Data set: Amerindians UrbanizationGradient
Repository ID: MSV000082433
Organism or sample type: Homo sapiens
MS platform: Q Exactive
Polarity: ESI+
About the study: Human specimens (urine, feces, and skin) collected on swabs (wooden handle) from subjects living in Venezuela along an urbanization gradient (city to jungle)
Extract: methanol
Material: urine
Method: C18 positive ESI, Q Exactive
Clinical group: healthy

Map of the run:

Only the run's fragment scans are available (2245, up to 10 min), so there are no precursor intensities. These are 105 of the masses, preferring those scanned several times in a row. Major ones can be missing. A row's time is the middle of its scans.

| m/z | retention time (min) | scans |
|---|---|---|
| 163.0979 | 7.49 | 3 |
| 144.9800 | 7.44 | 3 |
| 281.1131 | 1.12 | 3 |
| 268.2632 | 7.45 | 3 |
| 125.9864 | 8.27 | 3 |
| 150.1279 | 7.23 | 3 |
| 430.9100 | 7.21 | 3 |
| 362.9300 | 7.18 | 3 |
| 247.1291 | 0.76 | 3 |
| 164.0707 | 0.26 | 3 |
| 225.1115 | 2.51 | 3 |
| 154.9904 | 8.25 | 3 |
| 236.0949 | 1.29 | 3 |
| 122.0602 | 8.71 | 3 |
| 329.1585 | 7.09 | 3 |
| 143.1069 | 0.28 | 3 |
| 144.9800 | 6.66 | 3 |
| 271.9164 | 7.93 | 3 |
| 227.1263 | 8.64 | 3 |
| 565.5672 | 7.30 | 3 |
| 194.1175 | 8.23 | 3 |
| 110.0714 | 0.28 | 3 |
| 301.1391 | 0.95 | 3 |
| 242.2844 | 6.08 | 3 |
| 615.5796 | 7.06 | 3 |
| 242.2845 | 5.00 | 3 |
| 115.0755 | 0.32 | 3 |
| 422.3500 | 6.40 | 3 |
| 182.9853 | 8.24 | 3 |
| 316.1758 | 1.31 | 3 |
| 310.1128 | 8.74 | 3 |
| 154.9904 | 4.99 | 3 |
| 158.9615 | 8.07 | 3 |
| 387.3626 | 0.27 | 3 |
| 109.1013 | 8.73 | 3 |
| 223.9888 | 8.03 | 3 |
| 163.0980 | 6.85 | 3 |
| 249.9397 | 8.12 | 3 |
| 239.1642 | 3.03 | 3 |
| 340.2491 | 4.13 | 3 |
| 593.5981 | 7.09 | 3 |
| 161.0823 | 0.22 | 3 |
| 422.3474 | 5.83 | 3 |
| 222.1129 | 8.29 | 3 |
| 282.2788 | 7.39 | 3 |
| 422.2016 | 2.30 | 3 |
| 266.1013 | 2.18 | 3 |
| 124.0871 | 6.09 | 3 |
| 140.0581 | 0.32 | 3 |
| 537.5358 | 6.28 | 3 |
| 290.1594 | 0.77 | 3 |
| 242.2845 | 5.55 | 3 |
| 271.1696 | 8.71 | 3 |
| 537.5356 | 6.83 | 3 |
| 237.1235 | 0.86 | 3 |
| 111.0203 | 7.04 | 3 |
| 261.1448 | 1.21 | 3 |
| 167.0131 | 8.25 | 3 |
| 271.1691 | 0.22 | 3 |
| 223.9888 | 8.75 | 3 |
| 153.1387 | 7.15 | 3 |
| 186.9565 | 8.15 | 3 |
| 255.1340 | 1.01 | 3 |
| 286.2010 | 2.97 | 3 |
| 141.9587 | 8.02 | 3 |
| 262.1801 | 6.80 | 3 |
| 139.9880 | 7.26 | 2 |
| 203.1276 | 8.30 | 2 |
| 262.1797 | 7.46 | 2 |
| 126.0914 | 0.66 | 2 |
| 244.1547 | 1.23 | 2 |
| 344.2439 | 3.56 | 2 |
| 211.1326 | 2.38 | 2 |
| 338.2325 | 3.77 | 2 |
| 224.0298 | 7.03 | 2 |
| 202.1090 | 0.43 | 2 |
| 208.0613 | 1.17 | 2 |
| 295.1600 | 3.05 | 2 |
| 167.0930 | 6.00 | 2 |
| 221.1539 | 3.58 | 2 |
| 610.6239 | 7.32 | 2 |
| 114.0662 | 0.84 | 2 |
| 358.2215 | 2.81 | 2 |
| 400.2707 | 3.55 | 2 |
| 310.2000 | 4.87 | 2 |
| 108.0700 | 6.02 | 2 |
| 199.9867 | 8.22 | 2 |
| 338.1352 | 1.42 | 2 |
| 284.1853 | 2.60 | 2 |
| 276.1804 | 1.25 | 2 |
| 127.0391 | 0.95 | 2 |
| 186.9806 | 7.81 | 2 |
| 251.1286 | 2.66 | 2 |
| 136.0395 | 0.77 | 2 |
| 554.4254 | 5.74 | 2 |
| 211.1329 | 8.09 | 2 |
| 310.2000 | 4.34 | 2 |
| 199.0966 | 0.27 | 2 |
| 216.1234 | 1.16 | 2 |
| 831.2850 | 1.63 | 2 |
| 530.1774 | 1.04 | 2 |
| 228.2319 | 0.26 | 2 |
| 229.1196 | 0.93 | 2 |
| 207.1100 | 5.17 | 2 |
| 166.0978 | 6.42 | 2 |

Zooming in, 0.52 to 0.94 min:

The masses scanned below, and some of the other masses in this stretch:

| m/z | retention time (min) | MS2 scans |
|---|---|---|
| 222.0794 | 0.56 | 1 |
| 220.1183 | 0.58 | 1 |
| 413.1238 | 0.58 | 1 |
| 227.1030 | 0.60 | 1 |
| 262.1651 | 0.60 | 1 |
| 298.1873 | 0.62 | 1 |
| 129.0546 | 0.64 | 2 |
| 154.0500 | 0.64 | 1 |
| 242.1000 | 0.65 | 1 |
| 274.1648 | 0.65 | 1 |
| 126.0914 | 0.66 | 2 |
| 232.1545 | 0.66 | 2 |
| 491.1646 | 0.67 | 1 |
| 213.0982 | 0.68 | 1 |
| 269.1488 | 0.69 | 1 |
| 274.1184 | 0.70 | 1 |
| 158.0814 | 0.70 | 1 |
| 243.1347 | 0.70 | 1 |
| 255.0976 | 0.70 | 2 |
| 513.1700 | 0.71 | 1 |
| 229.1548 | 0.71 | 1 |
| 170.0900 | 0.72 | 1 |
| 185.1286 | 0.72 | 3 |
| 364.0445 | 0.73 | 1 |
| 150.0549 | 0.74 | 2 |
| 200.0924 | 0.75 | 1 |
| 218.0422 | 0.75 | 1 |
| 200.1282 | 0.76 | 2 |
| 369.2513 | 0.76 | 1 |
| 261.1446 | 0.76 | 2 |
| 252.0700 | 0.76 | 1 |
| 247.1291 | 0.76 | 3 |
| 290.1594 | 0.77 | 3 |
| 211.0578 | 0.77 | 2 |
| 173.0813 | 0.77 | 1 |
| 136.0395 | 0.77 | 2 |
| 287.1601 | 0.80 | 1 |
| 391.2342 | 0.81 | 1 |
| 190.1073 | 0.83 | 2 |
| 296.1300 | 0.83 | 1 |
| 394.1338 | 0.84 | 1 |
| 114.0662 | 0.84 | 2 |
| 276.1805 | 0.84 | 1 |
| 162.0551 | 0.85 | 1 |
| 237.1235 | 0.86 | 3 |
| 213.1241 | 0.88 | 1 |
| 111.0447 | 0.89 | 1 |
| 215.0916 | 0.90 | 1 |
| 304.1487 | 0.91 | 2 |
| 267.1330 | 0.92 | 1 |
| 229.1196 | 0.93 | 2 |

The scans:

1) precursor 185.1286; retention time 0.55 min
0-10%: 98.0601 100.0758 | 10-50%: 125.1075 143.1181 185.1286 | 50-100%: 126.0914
Ion formula C9H17N2O2+; adduct and structure open. Confidence 1.00.
Peak assignments:
  98.0601: C5H8NO+ (loss of C4H9NO)
  100.0758: C5H10NO+ (loss of C4H7NO)
  125.1075: C7H13N2+ (loss of C2H4O2)
  126.0914: C7H12NO+ (loss of C2H5NO)
  143.1181: C7H15N2O+ (loss of C2H2O)
  185.1286: C9H17N2O2+ (precursor)

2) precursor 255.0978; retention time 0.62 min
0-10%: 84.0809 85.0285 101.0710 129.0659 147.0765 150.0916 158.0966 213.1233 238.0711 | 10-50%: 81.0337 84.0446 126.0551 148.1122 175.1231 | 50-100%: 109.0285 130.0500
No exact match. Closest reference: a known compound, CC=CC=CC(=O)NC(CCC(N)=O)C(=O)O ([M+H]+ 241.1183), shifted by +13.9793 (+O -H2). That gives C11H14N2O5 ([M+H]+). The link is tentative.
Peak assignments:
  81.0337: C5H5O+ (loss of C6H10N2O4)
  84.0446: C4H6NO+ (loss of C7H9NO4)
  85.0285: C4H5O2+ (loss of C7H10N2O3)
  101.0710: C4H9N2O+ (loss of C7H6O4)
  109.0285: C6H5O2+ (loss of C5H10N2O3)
  126.0551: C6H8NO2+ (loss of C5H7NO3)
  129.0659: C5H9N2O2+ (loss of C6H6O3)
  130.0500: C5H8NO3+ (loss of C6H7NO2)
  147.0765: C5H11N2O3+ (loss of C6H4O2)
  238.0711: C11H12NO5+ (loss of NH3)

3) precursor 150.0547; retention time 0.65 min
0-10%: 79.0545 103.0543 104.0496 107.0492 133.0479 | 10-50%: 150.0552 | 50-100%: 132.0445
Ion formula C8H8NO2+; adduct and structure open. Confidence 1.00.
Peak assignments:
  132.0445: C8H6NO+ (loss of H2O)
  150.0552: C8H8NO2+ (precursor)

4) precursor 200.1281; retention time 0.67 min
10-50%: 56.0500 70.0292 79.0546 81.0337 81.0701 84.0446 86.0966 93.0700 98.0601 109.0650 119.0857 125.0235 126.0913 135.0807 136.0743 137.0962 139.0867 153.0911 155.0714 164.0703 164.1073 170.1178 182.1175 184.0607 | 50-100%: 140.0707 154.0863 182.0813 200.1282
Ion formula C10H18NO3+; adduct and structure open. Confidence 0.99.
Peak assignments:
  56.0500: C3H6N+ (loss of C7H12O3)
  70.0292: C3H4NO+ (loss of C7H14O2)
  79.0546: C6H7+ (loss of C4H11NO3)
  81.0337: C5H5O+ (loss of C5H13NO2)
  81.0701: C6H9+ (loss of C4H9NO3)
  84.0446: C4H6NO+ (loss of C6H12O2)
  86.0966: C5H12N+ (loss of C5H6O3)
  93.0700: C7H9+ (loss of C3H9NO3)
  98.0601: C5H8NO+ (loss of C5H10O2)
  109.0650: C7H9O+ (loss of C3H9NO2)
  119.0857: C9H11+
  126.0913: C7H12NO+ (loss of C3H6O2)
  135.0807: C9H11O+
  137.0962: C9H13O+ (loss of CH5NO2)
  140.0707: C7H10NO2+ (loss of C3H8O)
  153.0911: C9H13O2+ (loss of CH5NO)
  154.0863: C8H12NO2+ (loss of C2H6O)
  155.0714: C8H11O3+ (loss of C2H7N)
  164.1073: C10H14NO+ (loss of 2 H2O)
  170.1178: C9H16NO2+ (loss of CH2O)
  182.1175: C10H16NO2+ (loss of H2O)
  200.1282: C10H18NO3+ (precursor)

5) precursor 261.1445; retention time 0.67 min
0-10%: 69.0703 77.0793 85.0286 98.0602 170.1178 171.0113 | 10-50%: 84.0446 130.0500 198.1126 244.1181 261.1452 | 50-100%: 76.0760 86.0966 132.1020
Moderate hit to gamma-Glutamylleucine, CC(C)CC(N=C(O)CCC(N)C(=O)O)C(=O)O; C11H20N2O5 as [M+H]+. The formula is firmer than the structure.
Peak assignments:
  84.0446: C4H6NO+ (loss of C7H15NO4)
  86.0966: C5H12N+ (loss of C6H9NO5)
  130.0500: C5H8NO3+ (loss of C6H13NO2)
  132.1020: C6H14NO2+ (loss of C5H7NO3)
  170.1178: C9H16NO2+ (loss of C2H5NO3)
  198.1126: C10H16NO3+ (loss of CH5NO2)
  244.1181: C11H18NO5+ (loss of NH3)
  261.1452: C11H21N2O5+ (precursor)

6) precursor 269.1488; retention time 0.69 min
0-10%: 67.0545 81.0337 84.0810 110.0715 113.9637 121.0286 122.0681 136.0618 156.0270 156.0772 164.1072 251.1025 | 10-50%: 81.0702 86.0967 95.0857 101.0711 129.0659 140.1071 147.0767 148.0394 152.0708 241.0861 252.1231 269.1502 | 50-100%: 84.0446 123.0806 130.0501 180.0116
Likely formula C13H20N2O4 ([M+H]+, ion C13H21N2O4+). Confidence 0.96.
Peak assignments:
  67.0545: C5H7+
  81.0337: C5H5O+ (loss of C8H16N2O3)
  81.0702: C6H9+ (loss of C7H12N2O4)
  84.0446: C4H6NO+ (loss of C9H15NO3)
  84.0810: C5H10N+ (loss of C8H11NO4)
  86.0967: C5H12N+ (loss of C8H9NO4)
  95.0857: C7H11+ (loss of C6H10N2O4)
  101.0711: C4H9N2O+ (loss of C9H12O3)
  121.0286: C7H5O2+ (loss of C6H16N2O2)
  123.0806: C8H11O+ (loss of C5H10N2O3)
  129.0659: C5H9N2O2+ (loss of C8H12O2)
  130.0501: C5H8NO3+ (loss of C8H13NO)
  140.1071: C8H14NO+ (loss of C5H7NO3)
  147.0767: C5H11N2O3+ (loss of C8H10O)
  152.0708: C8H10NO2+ (loss of C5H11NO2)
  164.1072: C10H14NO+ (loss of C3H7NO3)
  252.1231: C13H18NO4+ (loss of NH3)
  269.1502: C13H21N2O4+ (precursor)

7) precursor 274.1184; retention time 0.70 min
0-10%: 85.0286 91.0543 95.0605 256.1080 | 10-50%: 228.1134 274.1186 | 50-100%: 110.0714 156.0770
[M+H]+ of C14H15N3O3; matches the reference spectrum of O=C(Cc1ccccc1)NC(Cc1cnc[nH]1)C(=O)O.
Peak assignments:
  91.0543: C7H7+ benzyl/tropylium
  95.0605: C5H7N2+ (loss of C9H9NO3)
  110.0714: C5H8N3+ histidine immonium
  156.0770: C6H10N3O2+ (*NC(Cc1cnc[nH]1)C(=O)O)
  228.1134: C13H14N3O+ (loss of CH2O2)
  256.1080: C14H14N3O2+ (loss of H2O)
  274.1186: C14H16N3O3+ (precursor)

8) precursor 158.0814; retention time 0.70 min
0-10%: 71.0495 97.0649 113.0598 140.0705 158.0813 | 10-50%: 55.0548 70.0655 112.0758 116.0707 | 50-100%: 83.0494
Likely formula C7H11NO3 ([M+H]+, ion C7H12NO3+). Confidence 0.89.
Candidates for C7H11NO3 [M+H]+, with the chance of each:
  Tiglylglycine, CC=C(C)C(=O)NCC(=O)O: 0.17
  CC(C)=CC(=O)NCC(=O)O: 0.07
  none of these: 0.76
Peak assignments:
  55.0548: C4H7+ (loss of C3H5NO3)
  70.0655: C4H8N+ (loss of C3H4O3)
  71.0495: C4H7O+ (loss of C3H5NO2)
  83.0494: C5H7O+ (loss of C2H5NO2)
  97.0649: C6H9O+ (loss of CH3NO2)
  112.0758: C6H10NO+ (loss of CH2O2)
  113.0598: C6H9O2+ (loss of CH3NO)
  116.0707: C5H10NO2+ (loss of C2H2O)
  140.0705: C7H10NO2+ (loss of H2O)
  158.0813: C7H12NO3+ (precursor)

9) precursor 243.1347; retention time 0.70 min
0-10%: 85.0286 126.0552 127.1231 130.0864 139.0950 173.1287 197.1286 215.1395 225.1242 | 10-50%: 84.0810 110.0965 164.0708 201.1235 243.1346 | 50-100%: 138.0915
Likely formula C11H18N2O4 ([M+H]+, ion C11H19N2O4+). Confidence 0.85.
Peak assignments:
  84.0810: C5H10N+ (loss of C6H9NO4)
  110.0965: C7H12N+ (loss of C4H7NO4)
  126.0552: C6H8NO2+ (loss of C5H11NO2)
  130.0864: C6H12NO2+ (loss of C5H7NO2)
  138.0915: C8H12NO+ (loss of C3H7NO3)
  164.0708: C9H10NO2+
  173.1287: C8H17N2O2+ (loss of C3H2O2)
  197.1286: C10H17N2O2+ (loss of CH2O2)
  201.1235: C9H17N2O3+ (loss of C2H2O)
  215.1395: C10H19N2O3+ (loss of CO)
  225.1242: C11H17N2O3+ (loss of H2O)
  243.1346: C11H19N2O4+ (precursor)

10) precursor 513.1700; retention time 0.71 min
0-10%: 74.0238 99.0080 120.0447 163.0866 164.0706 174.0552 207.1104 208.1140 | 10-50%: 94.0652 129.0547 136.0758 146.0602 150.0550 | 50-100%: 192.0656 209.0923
By mass alone: 94.0652 C6H8N+. Ranked ion formulas (unconfirmed): C22H29N2O12+, score 0.12. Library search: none.

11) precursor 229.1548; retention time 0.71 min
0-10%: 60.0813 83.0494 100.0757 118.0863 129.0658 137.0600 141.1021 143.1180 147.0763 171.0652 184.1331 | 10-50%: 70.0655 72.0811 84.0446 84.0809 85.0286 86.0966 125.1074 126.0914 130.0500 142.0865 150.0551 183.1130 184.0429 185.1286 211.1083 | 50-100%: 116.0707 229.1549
Likely formula C11H20N2O3 ([M+H]+, ion C11H21N2O3+). Confidence 0.93.
Peak assignments:
  60.0813: C3H10N+ (loss of C8H11NO3)
  70.0655: C4H8N+ (loss of C7H13NO3)
  72.0811: C4H10N+ (loss of C7H11NO3)
  83.0494: C5H7O+ (loss of C6H14N2O2)
  84.0446: C4H6NO+ (loss of C7H15NO2)
  84.0809: C5H10N+ (loss of C6H11NO3)
  85.0286: C4H5O2+ (loss of C7H16N2O)
  86.0966: C5H12N+ (loss of C6H9NO3)
  100.0757: C5H10NO+ (loss of C6H11NO2)
  116.0707: C5H10NO2+ (loss of C6H11NO)
  118.0863: C5H12NO2+ (loss of C6H9NO)
  125.1074: C7H13N2+ (loss of C4H8O3)
  126.0914: C7H12NO+ (loss of C4H9NO2)
  129.0658: C5H9N2O2+ (loss of C6H12O)
  130.0500: C5H8NO3+ (loss of C6H13N)
  137.0600: C8H9O2+
  141.1021: C7H13N2O+ (loss of C4H8O2)
  142.0865: C7H12NO2+ (loss of C4H9NO)
  143.1180: C7H15N2O+ (loss of C4H6O2)
  147.0763: C5H11N2O3+ (loss of C6H10)
  183.1130: C9H15N2O2+ (loss of C2H6O)
  184.1331: C10H18NO2+ (loss of CH3NO)
  185.1286: C9H17N2O2+ (loss of C2H4O)
  229.1549: C11H21N2O3+ (precursor)

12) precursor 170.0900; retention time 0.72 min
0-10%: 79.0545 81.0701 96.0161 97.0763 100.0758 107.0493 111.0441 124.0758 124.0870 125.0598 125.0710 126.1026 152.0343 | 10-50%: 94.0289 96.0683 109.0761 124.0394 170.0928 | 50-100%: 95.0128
Likely formula C7H11N3O2 ([M+H]+, ion C7H12N3O2+). Confidence 0.89.
Peak assignments:
  94.0289: C5H4NO+ (loss of C2H8N2O)
  95.0128: C5H3O2+ (loss of C2H9N3)
  97.0763: C5H9N2+ (loss of C2H3NO2)
  109.0761: C6H9N2+ (loss of CH3NO2)
  124.0394: C6H6NO2+ (loss of CH6N2)
  124.0870: C6H10N3+ (loss of CH2O2)
  126.1026: C6H12N3+ (loss of CO2)
  170.0928: C7H12N3O2+ (precursor)

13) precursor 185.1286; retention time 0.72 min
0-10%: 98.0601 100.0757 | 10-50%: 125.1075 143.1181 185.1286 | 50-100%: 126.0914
Ion formula C9H17N2O2+; adduct and structure open. Confidence 1.00.
Peak assignments:
  98.0601: C5H8NO+ (loss of C4H9NO)
  100.0757: C5H10NO+ (loss of C4H7NO)
  125.1075: C7H13N2+ (loss of C2H4O2)
  126.0914: C7H12NO+ (loss of C2H5NO)
  143.1181: C7H15N2O+ (loss of C2H2O)
  185.1286: C9H17N2O2+ (precursor)

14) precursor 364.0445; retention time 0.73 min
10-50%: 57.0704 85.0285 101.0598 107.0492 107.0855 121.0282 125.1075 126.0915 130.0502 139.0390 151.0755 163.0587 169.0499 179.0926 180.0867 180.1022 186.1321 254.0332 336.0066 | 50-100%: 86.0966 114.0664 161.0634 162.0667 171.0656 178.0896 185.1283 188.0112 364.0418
Losses from the precursor: C6H8O6 to 188.0112. By mass alone: 130.0502 C5H8NO3+, 125.1075 C7H13N2+, 107.0855 C8H11+, 86.0966 C5H12N+, 85.0285 C4H5O2+, 57.0704 C4H9+. Often a marker: 86.0966 (leucine or isoleucine immonium); isomers are possible. Ranked ion formulas (unconfirmed): C11H14N3O9S+, score 0.43. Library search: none.

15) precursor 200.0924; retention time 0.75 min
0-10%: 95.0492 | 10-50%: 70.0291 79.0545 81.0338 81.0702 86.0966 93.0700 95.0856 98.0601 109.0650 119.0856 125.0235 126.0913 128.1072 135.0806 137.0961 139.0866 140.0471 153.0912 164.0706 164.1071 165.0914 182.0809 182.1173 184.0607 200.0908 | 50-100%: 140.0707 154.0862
Ion formula C9H14NO4+; adduct and structure open. Confidence 0.99.
Peak assignments:
  70.0291: C3H4NO+ (loss of C6H10O3)
  79.0545: C6H7+ (loss of C3H7NO4)
  81.0338: C5H5O+ (loss of C4H9NO3)
  81.0702: C6H9+ (loss of C3H5NO4)
  86.0966: C5H12N+ (loss of C4H2O4)
  93.0700: C7H9+ (loss of C2H5NO4)
  95.0492: C6H7O+ (loss of C3H7NO3)
  95.0856: C7H11+ (loss of C2H3NO4)
  98.0601: C5H8NO+ (loss of C4H6O3)
  109.0650: C7H9O+ (loss of C2H5NO3)
  125.0235: C6H5O3+ (loss of C3H9NO)
  126.0913: C7H12NO+ (loss of C2H2O3)
  128.1072: C7H14NO+ (loss of C2O3)
  140.0471: C7H8O3+•
  140.0707: C7H10NO2+ (loss of C2H4O2)
  154.0862: C8H12NO2+ (loss of CH2O2)
  164.0706: C9H10NO2+ (loss of 2 H2O)
  182.0809: C9H12NO3+ (loss of H2O)
  184.0607: C8H10NO4+ (loss of CH4)
  200.0908: C9H14NO4+ (precursor)

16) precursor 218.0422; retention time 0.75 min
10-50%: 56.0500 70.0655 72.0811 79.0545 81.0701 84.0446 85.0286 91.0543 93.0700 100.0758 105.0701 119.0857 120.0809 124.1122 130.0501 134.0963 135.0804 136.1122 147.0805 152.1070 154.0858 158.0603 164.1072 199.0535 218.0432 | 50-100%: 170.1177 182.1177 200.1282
By mass alone: 130.0501 C5H8NO3+, 93.0700 C7H9+, 91.0543 C7H7+, 85.0286 C4H5O2+, 84.0446 C4H6NO+, 79.0545 C6H7+, 56.0500 C3H6N+. Often a marker: 84.0446 (glutamate or glutamine fragment); isomers are possible. Formula: undetermined. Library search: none.

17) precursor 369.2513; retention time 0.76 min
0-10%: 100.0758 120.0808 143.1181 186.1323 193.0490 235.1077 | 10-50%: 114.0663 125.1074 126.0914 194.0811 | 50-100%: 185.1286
Ion formula C18H33N4O4+; adduct and structure open. Confidence 0.95.
Peak assignments:
  114.0663: C4H8N3O+
  120.0808: C8H10N+
  125.1074: C7H13N2+
  126.0914: C7H12NO+
  143.1181: C7H15N2O+
  185.1286: C9H17N2O2+ (loss of C9H16N2O2)
  194.0811: C10H12NO3+ (loss of C8H21N3O)

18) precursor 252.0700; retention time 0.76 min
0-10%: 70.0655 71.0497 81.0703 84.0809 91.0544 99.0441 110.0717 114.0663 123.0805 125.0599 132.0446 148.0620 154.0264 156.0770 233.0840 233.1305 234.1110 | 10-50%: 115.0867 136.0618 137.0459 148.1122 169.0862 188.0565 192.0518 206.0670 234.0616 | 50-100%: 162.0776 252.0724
By mass alone: 148.1122 C10H14N+, 91.0544 C7H7+, 84.0809 C5H10N+, 81.0703 C6H9+, 71.0497 C4H7O+, 70.0655 C4H8N+. Formula: undetermined. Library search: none.

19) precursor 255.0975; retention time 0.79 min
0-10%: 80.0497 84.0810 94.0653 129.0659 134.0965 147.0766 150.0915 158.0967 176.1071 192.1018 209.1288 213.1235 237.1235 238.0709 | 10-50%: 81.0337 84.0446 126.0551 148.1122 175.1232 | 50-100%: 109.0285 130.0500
Ion formula C11H15N2O5+; adduct and structure open. Confidence 1.00.
Peak assignments:
  81.0337: C5H5O+ (loss of C6H10N2O4)
  84.0446: C4H6NO+ (loss of C7H9NO4)
  84.0810: C5H10N+ (loss of C6H5NO5)
  109.0285: C6H5O2+ (loss of C5H10N2O3)
  126.0551: C6H8NO2+ (loss of C5H7NO3)
  129.0659: C5H9N2O2+ (loss of C6H6O3)
  130.0500: C5H8NO3+ (loss of C6H7NO2)
  134.0965: C9H12N+ (loss of C2H3NO5)
  147.0766: C5H11N2O3+ (loss of C6H4O2)
  148.1122: C10H14N+ (loss of CHNO5)
  150.0915: C9H12NO+ (loss of C2H3NO4)
  238.0709: C11H12NO5+ (loss of NH3)

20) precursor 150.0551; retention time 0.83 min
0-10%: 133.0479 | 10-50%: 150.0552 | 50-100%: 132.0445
Ion formula C8H8NO2+; adduct and structure open. Confidence 1.00.
Peak assignments:
  132.0445: C8H6NO+ (loss of H2O)
  150.0552: C8H8NO2+ (precursor)

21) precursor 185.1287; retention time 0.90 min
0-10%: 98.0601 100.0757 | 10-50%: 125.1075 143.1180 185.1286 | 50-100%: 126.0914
Ion formula C9H17N2O2+; adduct and structure open. Confidence 1.00. Likely class: Pyrrolidines.
Peak assignments:
  98.0601: C5H8NO+ (loss of C4H9NO)
  100.0757: C5H10NO+ (loss of C4H7NO)
  125.1075: C7H13N2+ (loss of C2H4O2)
  126.0914: C7H12NO+ (loss of C2H5NO)
  143.1180: C7H15N2O+ (loss of C2H2O)
  185.1286: C9H17N2O2+ (precursor)

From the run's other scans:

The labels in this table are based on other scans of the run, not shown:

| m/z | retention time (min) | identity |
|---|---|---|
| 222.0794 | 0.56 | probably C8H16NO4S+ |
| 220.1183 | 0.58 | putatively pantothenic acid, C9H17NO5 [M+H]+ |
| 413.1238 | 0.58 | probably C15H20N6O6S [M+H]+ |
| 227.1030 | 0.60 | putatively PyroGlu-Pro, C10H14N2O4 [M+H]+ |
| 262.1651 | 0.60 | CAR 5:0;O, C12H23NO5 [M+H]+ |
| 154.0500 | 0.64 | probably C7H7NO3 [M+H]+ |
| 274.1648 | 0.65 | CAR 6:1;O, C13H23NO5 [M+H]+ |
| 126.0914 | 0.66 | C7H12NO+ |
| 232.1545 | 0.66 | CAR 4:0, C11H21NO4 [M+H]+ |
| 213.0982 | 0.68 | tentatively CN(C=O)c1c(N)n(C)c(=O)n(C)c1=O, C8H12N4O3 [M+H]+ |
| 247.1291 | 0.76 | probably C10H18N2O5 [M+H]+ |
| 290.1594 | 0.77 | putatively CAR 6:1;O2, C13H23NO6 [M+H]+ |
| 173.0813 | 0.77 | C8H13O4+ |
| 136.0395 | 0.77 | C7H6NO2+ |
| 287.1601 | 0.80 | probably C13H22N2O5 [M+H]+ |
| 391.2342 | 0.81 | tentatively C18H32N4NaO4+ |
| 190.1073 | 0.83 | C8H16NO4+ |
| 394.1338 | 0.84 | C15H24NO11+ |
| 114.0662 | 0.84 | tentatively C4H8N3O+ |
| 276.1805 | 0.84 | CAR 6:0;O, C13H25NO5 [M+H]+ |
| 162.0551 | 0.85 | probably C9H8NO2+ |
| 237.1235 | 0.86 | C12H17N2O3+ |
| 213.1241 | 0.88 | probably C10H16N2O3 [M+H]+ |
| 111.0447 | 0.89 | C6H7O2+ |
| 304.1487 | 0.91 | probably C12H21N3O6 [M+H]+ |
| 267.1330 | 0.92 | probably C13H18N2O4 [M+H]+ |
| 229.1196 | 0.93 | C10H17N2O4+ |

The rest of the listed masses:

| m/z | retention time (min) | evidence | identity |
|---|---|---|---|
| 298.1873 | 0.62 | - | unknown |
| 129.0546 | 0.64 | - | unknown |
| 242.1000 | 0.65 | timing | probably [M+Na]+ of the molecule that gives 220.1183 (putatively pantothenic acid) |
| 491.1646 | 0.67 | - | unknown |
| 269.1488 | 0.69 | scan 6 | probably C13H20N2O4 [M+H]+ |
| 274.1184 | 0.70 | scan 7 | putatively O=C(Cc1ccccc1)NC(Cc1cnc[nH]1)C(=O)O, C14H15N3O3 [M+H]+ |
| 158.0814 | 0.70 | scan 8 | probably C7H11NO3 [M+H]+ |
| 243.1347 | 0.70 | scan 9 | probably C11H18N2O4 [M+H]+ |
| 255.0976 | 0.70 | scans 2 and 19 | probably C11H14N2O5 [M+H]+ |
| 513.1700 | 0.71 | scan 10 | unknown |
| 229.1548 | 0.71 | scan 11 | probably C11H20N2O3 [M+H]+ |
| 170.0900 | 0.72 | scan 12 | probably C7H11N3O2 [M+H]+ |
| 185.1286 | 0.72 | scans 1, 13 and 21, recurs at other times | C9H17N2O2+ (perhaps background, or a peak's tail) |
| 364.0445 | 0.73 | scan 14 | unknown |
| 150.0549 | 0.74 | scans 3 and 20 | C8H8NO2+ |
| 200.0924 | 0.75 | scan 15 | C9H14NO4+ |
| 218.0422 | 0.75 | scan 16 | unknown |
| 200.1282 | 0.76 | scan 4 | C10H18NO3+ |
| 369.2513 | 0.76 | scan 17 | C18H33N4O4+ |
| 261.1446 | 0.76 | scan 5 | tentatively gamma-Glutamylleucine or an isomer, C11H20N2O5 [M+H]+ |
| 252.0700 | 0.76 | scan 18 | unknown |
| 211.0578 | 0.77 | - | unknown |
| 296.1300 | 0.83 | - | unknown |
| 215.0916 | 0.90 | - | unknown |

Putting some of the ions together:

- At 0.58 min, 2 masses probably come from one molecule, putatively pantothenic acid (C9H17NO5): 220.1183 [M+H]+ and 242.1000 [M+Na]+.